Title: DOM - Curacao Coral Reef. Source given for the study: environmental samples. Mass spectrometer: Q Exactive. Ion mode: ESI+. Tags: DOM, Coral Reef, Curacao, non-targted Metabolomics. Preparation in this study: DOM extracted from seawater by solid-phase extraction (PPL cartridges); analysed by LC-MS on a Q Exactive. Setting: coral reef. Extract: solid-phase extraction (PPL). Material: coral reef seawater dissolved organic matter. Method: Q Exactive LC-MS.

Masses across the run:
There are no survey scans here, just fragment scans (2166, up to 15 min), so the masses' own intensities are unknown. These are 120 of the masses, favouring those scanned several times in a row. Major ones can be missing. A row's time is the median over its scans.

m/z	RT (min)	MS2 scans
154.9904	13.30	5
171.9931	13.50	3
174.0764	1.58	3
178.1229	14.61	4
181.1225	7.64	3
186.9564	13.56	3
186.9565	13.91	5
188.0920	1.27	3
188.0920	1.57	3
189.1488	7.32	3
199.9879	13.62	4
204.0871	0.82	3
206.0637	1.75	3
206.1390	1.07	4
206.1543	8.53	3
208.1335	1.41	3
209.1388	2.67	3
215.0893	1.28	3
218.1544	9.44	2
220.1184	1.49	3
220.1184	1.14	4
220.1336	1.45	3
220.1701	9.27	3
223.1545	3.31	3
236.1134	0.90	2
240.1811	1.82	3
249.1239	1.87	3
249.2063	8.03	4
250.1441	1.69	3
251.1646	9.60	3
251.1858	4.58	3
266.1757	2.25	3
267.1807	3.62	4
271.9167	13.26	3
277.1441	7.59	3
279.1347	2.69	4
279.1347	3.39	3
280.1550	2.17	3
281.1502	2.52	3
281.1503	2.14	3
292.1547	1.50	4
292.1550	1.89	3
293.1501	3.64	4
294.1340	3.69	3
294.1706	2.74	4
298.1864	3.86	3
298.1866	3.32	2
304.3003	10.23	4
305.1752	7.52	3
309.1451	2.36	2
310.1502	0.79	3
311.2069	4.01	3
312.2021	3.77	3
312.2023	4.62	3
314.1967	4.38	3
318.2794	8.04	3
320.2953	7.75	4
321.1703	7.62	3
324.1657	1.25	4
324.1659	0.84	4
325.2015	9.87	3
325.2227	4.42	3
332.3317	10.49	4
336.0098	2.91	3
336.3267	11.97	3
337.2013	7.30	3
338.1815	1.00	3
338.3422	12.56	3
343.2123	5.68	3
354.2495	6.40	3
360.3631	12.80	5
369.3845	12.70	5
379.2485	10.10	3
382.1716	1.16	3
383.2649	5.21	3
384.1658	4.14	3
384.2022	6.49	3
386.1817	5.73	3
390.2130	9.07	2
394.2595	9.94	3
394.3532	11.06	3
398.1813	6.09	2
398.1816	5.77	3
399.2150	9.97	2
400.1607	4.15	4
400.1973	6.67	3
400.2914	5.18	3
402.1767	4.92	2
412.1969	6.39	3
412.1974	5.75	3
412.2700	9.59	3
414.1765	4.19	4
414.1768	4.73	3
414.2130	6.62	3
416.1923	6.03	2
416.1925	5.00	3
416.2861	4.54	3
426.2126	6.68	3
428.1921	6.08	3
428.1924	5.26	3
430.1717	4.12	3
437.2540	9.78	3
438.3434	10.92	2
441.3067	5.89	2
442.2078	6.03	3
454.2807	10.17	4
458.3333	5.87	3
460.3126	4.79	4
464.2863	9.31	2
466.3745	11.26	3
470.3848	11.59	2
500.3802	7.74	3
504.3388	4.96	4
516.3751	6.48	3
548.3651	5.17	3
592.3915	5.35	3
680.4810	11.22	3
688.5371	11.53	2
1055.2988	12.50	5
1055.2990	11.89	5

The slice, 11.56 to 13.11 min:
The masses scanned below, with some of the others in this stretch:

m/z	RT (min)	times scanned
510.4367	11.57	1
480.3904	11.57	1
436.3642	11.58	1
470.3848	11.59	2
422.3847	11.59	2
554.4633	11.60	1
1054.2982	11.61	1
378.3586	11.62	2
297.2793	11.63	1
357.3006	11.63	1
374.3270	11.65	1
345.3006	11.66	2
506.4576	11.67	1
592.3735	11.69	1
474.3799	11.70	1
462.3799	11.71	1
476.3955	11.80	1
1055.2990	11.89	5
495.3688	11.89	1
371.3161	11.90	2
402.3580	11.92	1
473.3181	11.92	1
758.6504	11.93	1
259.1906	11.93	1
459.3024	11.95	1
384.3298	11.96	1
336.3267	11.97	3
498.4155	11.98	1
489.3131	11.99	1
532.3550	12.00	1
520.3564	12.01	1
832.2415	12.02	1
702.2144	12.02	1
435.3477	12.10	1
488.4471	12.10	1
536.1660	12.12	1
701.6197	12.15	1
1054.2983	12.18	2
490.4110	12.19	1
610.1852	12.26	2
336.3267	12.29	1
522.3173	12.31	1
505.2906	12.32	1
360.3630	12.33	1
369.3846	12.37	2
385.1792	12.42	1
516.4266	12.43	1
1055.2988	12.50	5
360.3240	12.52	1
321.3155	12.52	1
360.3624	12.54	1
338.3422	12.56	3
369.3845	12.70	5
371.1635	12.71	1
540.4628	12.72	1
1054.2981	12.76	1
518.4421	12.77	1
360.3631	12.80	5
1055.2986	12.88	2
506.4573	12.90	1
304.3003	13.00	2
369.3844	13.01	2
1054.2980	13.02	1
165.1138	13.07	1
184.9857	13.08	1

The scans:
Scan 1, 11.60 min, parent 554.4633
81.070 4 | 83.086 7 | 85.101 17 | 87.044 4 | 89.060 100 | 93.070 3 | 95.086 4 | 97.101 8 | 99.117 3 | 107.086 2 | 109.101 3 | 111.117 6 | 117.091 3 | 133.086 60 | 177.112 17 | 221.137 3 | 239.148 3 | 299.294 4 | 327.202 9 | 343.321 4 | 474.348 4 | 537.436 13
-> C29H64NO8+; most likely C29H60O8 as [M+NH4]+. No structure assigned. (p = 0.97).
Ranked candidates for C29H60O8 [M+NH4]+:
  CCCCCCCCCCCCCCCOCCOCCOCCOCCOCCOCCOCCO, p=48%
  not listed, p=52%
Assigned peaks:
  83.086: C6H11+
  85.101: C6H13+
  87.044: C4H7O2+
  97.101: C7H13+
  111.117: C8H15+
  327.202: C14H31O8+
  537.436: C29H61O8+ (loss of NH3)

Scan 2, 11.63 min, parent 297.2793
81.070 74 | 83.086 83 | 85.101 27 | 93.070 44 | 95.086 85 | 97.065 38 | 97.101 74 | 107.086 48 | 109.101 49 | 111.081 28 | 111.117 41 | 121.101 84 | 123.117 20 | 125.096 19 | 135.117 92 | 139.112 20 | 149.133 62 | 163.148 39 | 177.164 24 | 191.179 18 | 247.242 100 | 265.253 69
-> The ion is C19H37O2+. (p = 1.00). Class: Fatty Acyls.
Assigned peaks:
  81.070: C6H9+
  83.086: C6H11+
  85.101: C6H13+
  93.070: C7H9+
  95.086: C7H11+
  97.065: C6H9O+
  97.101: C7H13+
  107.086: C8H11+
  109.101: C8H13+
  111.081: C7H11O+
  111.117: C8H15+
  121.101: C9H13+
  123.117: C9H15+
  125.096: C8H13O+
  135.117: C10H15+
  139.112: C9H15O+
  149.133: C11H17+
  163.148: C12H19+
  247.242: C18H31+
  265.253: C18H33O+ (loss of CH4O)

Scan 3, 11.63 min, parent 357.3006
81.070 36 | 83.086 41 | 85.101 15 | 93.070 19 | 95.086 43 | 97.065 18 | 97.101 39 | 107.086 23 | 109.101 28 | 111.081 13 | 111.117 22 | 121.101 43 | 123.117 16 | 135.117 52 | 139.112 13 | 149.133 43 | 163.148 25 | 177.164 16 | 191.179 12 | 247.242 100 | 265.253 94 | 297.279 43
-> MG 18:1, C21H40O4, [M+H]+ (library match). Belongs to monoacylglycerol.
Assigned peaks:
  81.070: C6H9+
  83.086: C6H11+
  85.101: C6H13+
  93.070: C7H9+
  95.086: C7H11+
  97.065: C6H9O+
  97.101: C7H13+
  107.086: C8H11+
  109.101: C8H13+
  111.081: C7H11O+
  111.117: C8H15+
  121.101: C9H13+
  123.117: C9H15+
  135.117: C10H15+
  139.112: C9H15O+
  149.133: C11H17+
  163.148: C12H19+
  177.164: C13H21+
  191.179: C14H23+
  247.242: C18H31+
  265.253: C18H33O+ (loss of C3H8O3)

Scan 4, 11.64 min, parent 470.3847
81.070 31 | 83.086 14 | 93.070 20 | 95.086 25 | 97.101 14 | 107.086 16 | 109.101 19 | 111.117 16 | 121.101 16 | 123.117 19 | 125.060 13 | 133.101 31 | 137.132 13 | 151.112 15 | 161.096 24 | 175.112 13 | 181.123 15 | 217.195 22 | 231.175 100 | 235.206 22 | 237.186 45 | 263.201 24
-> Tentative composition C27H52NO5+. (p = 0.72).
Assigned peaks:
  81.070: C6H9+
  83.086: C6H11+
  93.070: C7H9+
  95.086: C7H11+
  97.101: C7H13+
  107.086: C8H11+
  109.101: C8H13+
  111.117: C8H15+
  121.101: C9H13+
  123.117: C9H15+
  125.060: C7H9O2+
  133.101: C10H13+
  137.132: C10H17+
  151.112: C10H15O+
  161.096: C11H13O+
  175.112: C12H15O+
  181.123: C11H17O2+
  217.195: C16H25+
  231.175: C16H23O+
  235.206: C16H27O+
  237.186: C15H25O2+

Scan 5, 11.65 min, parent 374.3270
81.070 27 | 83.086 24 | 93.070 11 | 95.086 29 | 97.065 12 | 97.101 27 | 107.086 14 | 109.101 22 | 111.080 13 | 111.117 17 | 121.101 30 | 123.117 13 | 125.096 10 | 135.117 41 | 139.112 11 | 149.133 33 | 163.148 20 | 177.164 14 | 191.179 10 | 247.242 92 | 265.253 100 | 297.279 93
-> Elutes with scan 3, and together they fit one molecule, C21H40O4, as [M+H]+ there and [M+NH4]+ here. That would make the ion C21H44NO4+.
Assigned peaks:
  81.070: C6H9+
  83.086: C6H11+
  93.070: C7H9+
  95.086: C7H11+
  97.065: C6H9O+
  97.101: C7H13+
  107.086: C8H11+
  109.101: C8H13+
  111.080: C7H11O+
  111.117: C8H15+
  121.101: C9H13+
  123.117: C9H15+
  125.096: C8H13O+
  135.117: C10H15+
  139.112: C9H15O+
  149.133: C11H17+
  163.148: C12H19+
  177.164: C13H21+
  191.179: C14H23+
  247.242: C18H31+
  265.253: C18H33O+
  297.279: C19H37O2+ (loss of C2H7NO2)

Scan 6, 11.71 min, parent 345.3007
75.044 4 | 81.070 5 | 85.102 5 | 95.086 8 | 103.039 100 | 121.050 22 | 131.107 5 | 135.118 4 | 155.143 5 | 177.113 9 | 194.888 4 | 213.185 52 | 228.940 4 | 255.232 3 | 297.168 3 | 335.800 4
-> C20H41O4+; most likely C20H40O4 as [M+H]+. No structure assigned. (p = 0.74).
Assigned peaks:
  81.070: C6H9+
  85.102: C6H13+
  95.086: C7H11+
  103.039: C4H7O3+
  121.050: C4H9O4+
  131.107: C7H15O2+
  155.143: C10H19O+
  213.185: C13H25O2+

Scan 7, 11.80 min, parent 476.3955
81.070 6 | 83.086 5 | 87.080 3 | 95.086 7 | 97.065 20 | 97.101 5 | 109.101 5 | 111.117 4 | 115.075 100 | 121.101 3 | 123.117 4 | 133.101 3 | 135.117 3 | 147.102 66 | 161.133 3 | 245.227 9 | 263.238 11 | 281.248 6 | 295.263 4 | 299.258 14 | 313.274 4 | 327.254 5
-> C26H54NO6+; most likely C26H50O6 as [M+NH4]+. No structure assigned. (p = 0.95).
Assigned peaks:
  81.070: C6H9+
  83.086: C6H11+
  95.086: C7H11+
  97.065: C6H9O+
  97.101: C7H13+
  109.101: C8H13+
  111.117: C8H15+
  115.075: C6H11O2+
  147.102: C7H15O3+
  245.227: C18H29+
  299.258: C18H35O3+

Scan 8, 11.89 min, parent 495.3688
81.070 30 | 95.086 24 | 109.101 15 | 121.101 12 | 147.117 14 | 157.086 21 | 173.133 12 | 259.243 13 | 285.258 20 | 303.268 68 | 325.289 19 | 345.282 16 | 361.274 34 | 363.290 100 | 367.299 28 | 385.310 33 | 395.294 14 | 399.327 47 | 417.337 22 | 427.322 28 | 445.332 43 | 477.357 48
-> The ion is C29H51O6+. (p = 0.98).
Assigned peaks:
  81.070: C6H9+
  95.086: C7H11+
  109.101: C8H13+
  121.101: C9H13+
  147.117: C11H15+
  157.086: C8H13O3+
  173.133: C13H17+
  259.243: C19H31+
  285.258: C21H33+
  303.268: C21H35O+
  361.274: C23H37O3+
  363.290: C23H39O3+
  367.299: C26H39O+
  385.310: C26H41O2+
  395.294: C27H39O2+
  399.327: C27H43O2+
  417.337: C27H45O3+ (loss of C2H6O3)
  427.322: C28H43O3+
  445.332: C28H45O4+
  477.357: C29H49O5+ (loss of H2O)

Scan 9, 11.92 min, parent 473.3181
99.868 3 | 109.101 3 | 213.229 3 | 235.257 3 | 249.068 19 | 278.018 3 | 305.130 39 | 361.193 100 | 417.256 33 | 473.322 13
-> C29H46O3P+; most likely C29H45O3P as [M+H]+. No structure assigned. (p = 0.92). Class: Benzene and substituted derivatives.
Ranked candidates for C29H45O3P [M+H]+:
  CC(C)(C)c1ccc(OP(C)(=O)Oc2ccc(C(C)(C)C)cc2C(C)(C)C)c(C(C)(C)C)c1, p=25%
  bis(2,4-ditert-butylphenyl) methyl phosphite, COP(Oc1ccc(C(C)(C)C)cc1C(C)(C)C)Oc1ccc(C(C)(C)C)cc1C(C)(C)C, p=14%
  Cc1cc(C(C)(C)C)c(OP(O)Oc2ccc(C(C)(C)C)cc2C(C)(C)C)c(C(C)(C)C)c1, p=11%
  not listed, p=50%
Assigned peaks:
  249.068: C13H14O3P+
  305.130: C17H22O3P+
  361.193: C21H30O3P+
  417.256: C25H38O3P+ (loss of C4H8)
  473.322: precursor

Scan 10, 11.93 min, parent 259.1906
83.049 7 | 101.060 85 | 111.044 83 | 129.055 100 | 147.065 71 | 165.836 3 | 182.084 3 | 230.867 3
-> The ion is C14H27O4+. (p = 1.00). Class: Fatty Acyls.
Assigned peaks:
  83.049: C5H7O+
  101.060: C5H9O2+
  111.044: C6H7O2+
  129.055: C6H9O3+
  147.065: C6H11O4+

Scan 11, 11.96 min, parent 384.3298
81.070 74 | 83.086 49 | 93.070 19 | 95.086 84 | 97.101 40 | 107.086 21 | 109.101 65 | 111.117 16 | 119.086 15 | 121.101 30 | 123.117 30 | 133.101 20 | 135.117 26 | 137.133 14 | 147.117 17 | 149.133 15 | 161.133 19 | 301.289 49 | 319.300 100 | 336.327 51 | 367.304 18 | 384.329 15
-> C23H46NOS+; most likely C23H45NOS as [M+H]+. No structure assigned. (p = 0.85).
Assigned peaks:
  81.070: C6H9+
  83.086: C6H11+
  93.070: C7H9+
  95.086: C7H11+
  97.101: C7H13+
  107.086: C8H11+
  109.101: C8H13+
  111.117: C8H15+
  119.086: C9H11+
  121.101: C9H13+
  123.117: C9H15+
  133.101: C10H13+
  135.117: C10H15+
  137.133: C10H17+
  147.117: C11H15+
  149.133: C11H17+
  161.133: C12H17+
  301.289: C22H37+
  319.300: C22H39O+
  336.327: C22H42NO+ (loss of CH4S)
  367.304: C23H43OS+ (loss of NH3)
  384.329: precursor

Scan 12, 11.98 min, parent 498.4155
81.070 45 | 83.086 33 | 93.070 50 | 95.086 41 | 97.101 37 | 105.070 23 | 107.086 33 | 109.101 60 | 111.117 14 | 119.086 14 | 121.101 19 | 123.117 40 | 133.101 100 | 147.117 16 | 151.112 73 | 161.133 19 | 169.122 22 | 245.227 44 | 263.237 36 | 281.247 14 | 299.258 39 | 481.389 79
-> C29H56NO5+; most likely C29H52O5 as [M+NH4]+. No structure assigned. (p = 0.99).
Assigned peaks:
  81.070: C6H9+
  83.086: C6H11+
  93.070: C7H9+
  95.086: C7H11+
  97.101: C7H13+
  105.070: C8H9+
  107.086: C8H11+
  109.101: C8H13+
  111.117: C8H15+
  119.086: C9H11+
  121.101: C9H13+
  123.117: C9H15+
  133.101: C10H13+
  147.117: C11H15+
  151.112: C10H15O+
  161.133: C12H17+
  169.122: C10H17O2+
  245.227: C18H29+
  263.237: C18H31O+
  281.247: C18H33O2+
  299.258: C18H35O3+
  481.389: C29H53O5+ (loss of NH3)

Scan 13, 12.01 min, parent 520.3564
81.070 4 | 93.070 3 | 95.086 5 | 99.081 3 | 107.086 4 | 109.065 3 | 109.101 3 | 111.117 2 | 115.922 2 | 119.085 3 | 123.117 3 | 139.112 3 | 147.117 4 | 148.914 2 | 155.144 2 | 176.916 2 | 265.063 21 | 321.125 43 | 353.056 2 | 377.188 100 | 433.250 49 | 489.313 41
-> Precursor loses CH5N to 489.313. Small ions: 95.086 C7H11+. Formula candidates: C30H51NO4P+ 0.14.

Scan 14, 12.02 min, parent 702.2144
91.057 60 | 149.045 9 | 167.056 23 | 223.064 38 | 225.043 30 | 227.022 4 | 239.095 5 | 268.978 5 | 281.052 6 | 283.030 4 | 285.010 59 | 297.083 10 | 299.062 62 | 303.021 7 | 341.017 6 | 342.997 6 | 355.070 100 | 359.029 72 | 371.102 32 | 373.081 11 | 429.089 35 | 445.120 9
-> Likely siloxane background ion. (p = 0.95)

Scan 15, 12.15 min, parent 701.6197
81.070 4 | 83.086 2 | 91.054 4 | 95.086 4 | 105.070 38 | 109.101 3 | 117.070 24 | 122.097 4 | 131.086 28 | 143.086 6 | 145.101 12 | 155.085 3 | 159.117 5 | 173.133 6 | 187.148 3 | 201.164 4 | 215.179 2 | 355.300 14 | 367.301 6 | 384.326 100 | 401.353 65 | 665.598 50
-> [M+H]+ of C44H80N2O4; a weak lead is CCCCCCC(O)CCCCCCCCCCC(=O)NCc1cccc(CNC(=O)CCCCCCCCCCC(O)CCCCCC)c1 or something close to it. (p = 0.53).
Assigned peaks:
  81.070: C6H9+
  105.070: C8H9+
  117.070: C9H9+
  131.086: C10H11+
  143.086: C11H11+
  145.101: C11H13+
  159.117: C12H15+
  173.133: C13H17+
  355.300: C25H39O+
  367.301: C26H39O+
  384.326: C26H42NO+
  401.353: C26H45N2O+
  665.598: C44H77N2O2+ (loss of 2 H2O)

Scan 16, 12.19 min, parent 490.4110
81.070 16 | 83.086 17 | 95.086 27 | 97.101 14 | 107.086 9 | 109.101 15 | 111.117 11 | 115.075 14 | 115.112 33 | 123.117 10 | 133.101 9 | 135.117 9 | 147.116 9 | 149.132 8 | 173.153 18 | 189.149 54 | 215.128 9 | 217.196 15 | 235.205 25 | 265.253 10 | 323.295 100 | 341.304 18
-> C27H56NO6+; most likely C27H52O6 as [M+NH4]+. No structure assigned. This scan alone may not settle the call. (p = 0.90).
Assigned peaks:
  81.070: C6H9+
  83.086: C6H11+
  95.086: C7H11+
  97.101: C7H13+
  107.086: C8H11+
  109.101: C8H13+
  111.117: C8H15+
  115.075: C6H11O2+
  115.112: C7H15O+
  123.117: C9H15+
  133.101: C10H13+
  135.117: C10H15+
  147.116: C11H15+
  149.132: C11H17+
  173.153: C10H21O2+
  189.149: C10H21O3+
  215.128: C11H19O4+
  217.196: C16H25+
  235.205: C16H27O+
  265.253: C18H33O+
  341.304: C21H41O3+

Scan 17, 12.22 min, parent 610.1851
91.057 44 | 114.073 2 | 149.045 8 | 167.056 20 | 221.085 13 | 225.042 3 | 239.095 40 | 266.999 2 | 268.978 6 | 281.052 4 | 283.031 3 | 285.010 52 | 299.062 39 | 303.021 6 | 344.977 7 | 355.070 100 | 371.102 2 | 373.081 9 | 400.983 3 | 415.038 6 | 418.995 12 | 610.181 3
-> Likely siloxane background ion. (p = 0.95)

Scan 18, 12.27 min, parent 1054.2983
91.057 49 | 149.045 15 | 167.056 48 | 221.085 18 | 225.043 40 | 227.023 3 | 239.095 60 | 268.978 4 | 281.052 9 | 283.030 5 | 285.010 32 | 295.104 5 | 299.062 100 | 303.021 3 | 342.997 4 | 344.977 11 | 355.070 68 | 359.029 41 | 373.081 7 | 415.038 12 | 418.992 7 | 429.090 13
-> Likely siloxane background ion. (p = 0.95)

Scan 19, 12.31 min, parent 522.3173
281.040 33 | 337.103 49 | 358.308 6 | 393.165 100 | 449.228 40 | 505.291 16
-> Tentative composition C29H49NO3PS+. This ion alone may not settle the call. (p = 0.69).
Assigned peaks:
  337.103: C17H22O3PS+
  393.165: C21H30O3PS+
  449.228: C25H38O3PS+ (loss of C4H11N)
  505.291: C29H46O3PS+ (loss of NH3)

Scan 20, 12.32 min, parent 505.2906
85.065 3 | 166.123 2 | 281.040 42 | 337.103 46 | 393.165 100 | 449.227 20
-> Tentative composition C29H46O3PS+. (p = 0.73).
Ranked candidates for C29H45O3PS [M+H]+:
  CSP(=O)(Oc1ccc(C(C)(C)C)cc1C(C)(C)C)Oc1ccc(C(C)(C)C)cc1C(C)(C)C (in silico), p=16%
  not listed, p=84%
Assigned peaks:
  281.040: C13H14O3PS+
  337.103: C17H22O3PS+
  393.165: C21H30O3PS+
  449.227: C25H38O3PS+ (loss of C4H8)

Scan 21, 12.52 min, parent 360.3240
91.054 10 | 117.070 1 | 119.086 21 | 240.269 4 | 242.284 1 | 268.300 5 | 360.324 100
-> Likely the lipid FA 22:1 amide (C22H43NO, [M+Na]+). This ion alone may not settle the call. (p = 0.88).
Assigned peaks:
  91.054: C7H7+
  119.086: C9H11+
  240.269: C16H34N+
  268.300: C18H38N+ (loss of C4H5NaO)
  360.324: precursor

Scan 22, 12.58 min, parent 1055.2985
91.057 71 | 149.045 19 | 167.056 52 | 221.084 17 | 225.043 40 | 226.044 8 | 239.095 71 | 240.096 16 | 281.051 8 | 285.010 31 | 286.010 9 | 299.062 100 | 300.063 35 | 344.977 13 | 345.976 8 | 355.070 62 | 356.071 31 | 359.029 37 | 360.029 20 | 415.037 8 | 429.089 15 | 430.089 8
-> Likely siloxane background ion. (p = 0.95)

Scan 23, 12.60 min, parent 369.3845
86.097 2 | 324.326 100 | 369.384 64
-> [M+H]+ of C23H48N2O; probably Stearamidopropyl dimethylamine, CCCCCCCCCCCCCCCCCC(=O)NCCCN(C)C or a near isomer. (p = 0.81). Class: Fatty Acyls.
Assigned peaks:
  324.326: C21H42NO+ (loss of C2H7N)
  369.384: precursor

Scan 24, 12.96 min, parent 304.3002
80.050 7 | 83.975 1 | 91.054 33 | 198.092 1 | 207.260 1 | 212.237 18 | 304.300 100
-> The ion is C21H38N+. (p = 0.98). Class: Benzene and substituted derivatives. This scan alone may not settle the call.
Assigned peaks:
  80.050: C5H6N+
  91.054: C7H7+
  212.237: C14H30N+ (loss of C7H8)
  304.300: precursor

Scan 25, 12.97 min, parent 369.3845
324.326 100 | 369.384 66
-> [M+H]+ of C23H48N2O; probably Stearamidopropyl dimethylamine, CCCCCCCCCCCCCCCCCC(=O)NCCCN(C)C or a near isomer. (p = 0.81). Class: Fatty Acyls.
Assigned peaks:
  324.326: C21H42NO+ (loss of C2H7N)
  369.384: precursor

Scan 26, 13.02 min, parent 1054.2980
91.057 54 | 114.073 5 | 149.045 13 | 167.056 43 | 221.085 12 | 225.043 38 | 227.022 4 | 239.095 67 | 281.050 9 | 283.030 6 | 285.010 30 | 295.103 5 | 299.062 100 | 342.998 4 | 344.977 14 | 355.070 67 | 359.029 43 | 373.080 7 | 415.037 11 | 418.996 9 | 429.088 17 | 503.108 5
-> Likely siloxane background ion. (p = 0.95)

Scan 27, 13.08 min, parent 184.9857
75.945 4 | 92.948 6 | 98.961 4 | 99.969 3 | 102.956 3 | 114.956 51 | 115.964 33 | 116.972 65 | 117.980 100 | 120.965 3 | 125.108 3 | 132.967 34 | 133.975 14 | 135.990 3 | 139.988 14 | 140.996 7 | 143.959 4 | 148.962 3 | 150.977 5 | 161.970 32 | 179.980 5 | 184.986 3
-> Likely inorganic or metal-containing ion. (p = 0.80)

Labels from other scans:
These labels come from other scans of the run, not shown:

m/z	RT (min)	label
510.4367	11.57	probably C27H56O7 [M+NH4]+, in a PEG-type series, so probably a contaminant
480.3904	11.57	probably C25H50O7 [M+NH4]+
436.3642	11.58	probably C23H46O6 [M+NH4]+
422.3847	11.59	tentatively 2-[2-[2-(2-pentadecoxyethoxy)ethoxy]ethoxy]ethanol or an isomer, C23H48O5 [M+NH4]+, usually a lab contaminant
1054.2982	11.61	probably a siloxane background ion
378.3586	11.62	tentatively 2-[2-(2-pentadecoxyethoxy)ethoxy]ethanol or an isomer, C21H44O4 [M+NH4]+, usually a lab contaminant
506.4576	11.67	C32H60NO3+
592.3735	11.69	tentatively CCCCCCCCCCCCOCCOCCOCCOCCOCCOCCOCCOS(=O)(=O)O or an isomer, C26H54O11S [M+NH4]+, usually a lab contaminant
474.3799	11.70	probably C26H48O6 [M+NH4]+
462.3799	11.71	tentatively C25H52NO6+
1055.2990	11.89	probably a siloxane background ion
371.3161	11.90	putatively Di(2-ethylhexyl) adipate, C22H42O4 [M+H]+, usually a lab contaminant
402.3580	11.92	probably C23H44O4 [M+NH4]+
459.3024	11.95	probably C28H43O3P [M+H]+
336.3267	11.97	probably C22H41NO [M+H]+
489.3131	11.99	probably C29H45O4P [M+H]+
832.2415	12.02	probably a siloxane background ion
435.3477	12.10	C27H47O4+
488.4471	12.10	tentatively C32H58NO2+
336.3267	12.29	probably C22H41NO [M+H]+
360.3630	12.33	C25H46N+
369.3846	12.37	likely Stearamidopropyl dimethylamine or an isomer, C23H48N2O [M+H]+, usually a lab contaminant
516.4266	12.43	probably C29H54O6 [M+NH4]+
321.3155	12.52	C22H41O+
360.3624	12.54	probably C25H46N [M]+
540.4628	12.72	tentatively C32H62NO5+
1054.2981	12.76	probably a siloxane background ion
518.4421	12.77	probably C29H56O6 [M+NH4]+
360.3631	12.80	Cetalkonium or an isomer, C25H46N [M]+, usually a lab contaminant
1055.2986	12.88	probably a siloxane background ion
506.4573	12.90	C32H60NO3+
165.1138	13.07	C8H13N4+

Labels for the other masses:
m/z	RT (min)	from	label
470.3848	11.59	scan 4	tentatively C27H52NO5+
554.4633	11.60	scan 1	probably C29H60O8 [M+NH4]+, in a PEG-type series, so probably a contaminant
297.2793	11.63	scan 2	C19H37O2+
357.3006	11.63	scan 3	putatively MG 18:1, C21H40O4 [M+H]+
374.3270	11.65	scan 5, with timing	probably [M+NH4]+ of the molecule that gives 357.3006 (putatively MG 18:1)
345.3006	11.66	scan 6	probably C20H40O4 [M+H]+
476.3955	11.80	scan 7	probably C26H50O6 [M+NH4]+
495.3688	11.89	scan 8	C29H51O6+
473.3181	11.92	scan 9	probably C29H45O3P [M+H]+
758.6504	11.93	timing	probably [2M+NH4]+ of the molecule that gives 371.3161 (putatively Di(2-ethylhexyl) adipate), usually a lab contaminant
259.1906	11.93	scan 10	C14H27O4+
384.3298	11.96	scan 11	probably C23H45NOS [M+H]+
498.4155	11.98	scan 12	probably C29H52O5 [M+NH4]+
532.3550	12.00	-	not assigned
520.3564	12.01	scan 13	not assigned
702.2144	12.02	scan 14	probably a siloxane background ion
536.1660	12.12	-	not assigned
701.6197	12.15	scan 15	tentatively CCCCCCC(O)CCCCCCCCCCC(=O)NCc1cccc(CNC(=O)CCCCCCCCCCC(O)CCCCCC)c1 or an isomer, C44H80N2O4 [M+H]+, usually a lab contaminant
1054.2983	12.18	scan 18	probably a siloxane background ion
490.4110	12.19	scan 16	probably C27H52O6 [M+NH4]+
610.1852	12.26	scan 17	probably a siloxane background ion
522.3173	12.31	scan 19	tentatively C29H49NO3PS+
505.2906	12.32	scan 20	tentatively C29H46O3PS+
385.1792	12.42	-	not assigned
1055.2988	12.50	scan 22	probably a siloxane background ion
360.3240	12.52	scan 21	likely FA 22:1 amide, C22H43NO [M+Na]+, usually a lab contaminant
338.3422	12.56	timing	probably [M+H]+ of the molecule that gives 360.3240 (likely FA 22:1 amide), usually a lab contaminant
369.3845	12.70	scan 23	likely Stearamidopropyl dimethylamine or an isomer, C23H48N2O [M+H]+, usually a lab contaminant
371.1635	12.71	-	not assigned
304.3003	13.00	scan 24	probably C21H38N+
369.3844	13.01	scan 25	likely Stearamidopropyl dimethylamine or an isomer, C23H48N2O [M+H]+, usually a lab contaminant
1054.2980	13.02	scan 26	probably a siloxane background ion
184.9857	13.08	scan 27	probably an inorganic or metal-containing ion

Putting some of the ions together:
- At 11.63 min, 2 masses probably come from one molecule, putatively MG 18:1 (C21H40O4): 357.3006 [M+H]+ and 374.3270 [M+NH4]+.
- At 11.90 min, 2 masses probably come from one molecule, putatively Di(2-ethylhexyl) adipate (C22H42O4), usually a lab contaminant: 371.3161 [M+H]+ and 758.6504 [2M+NH4]+.
- At 12.52 min, 2 masses probably come from one molecule, likely FA 22:1 amide (C22H43NO), usually a lab contaminant: 360.3240 [M+Na]+ and 338.3422 [M+H]+.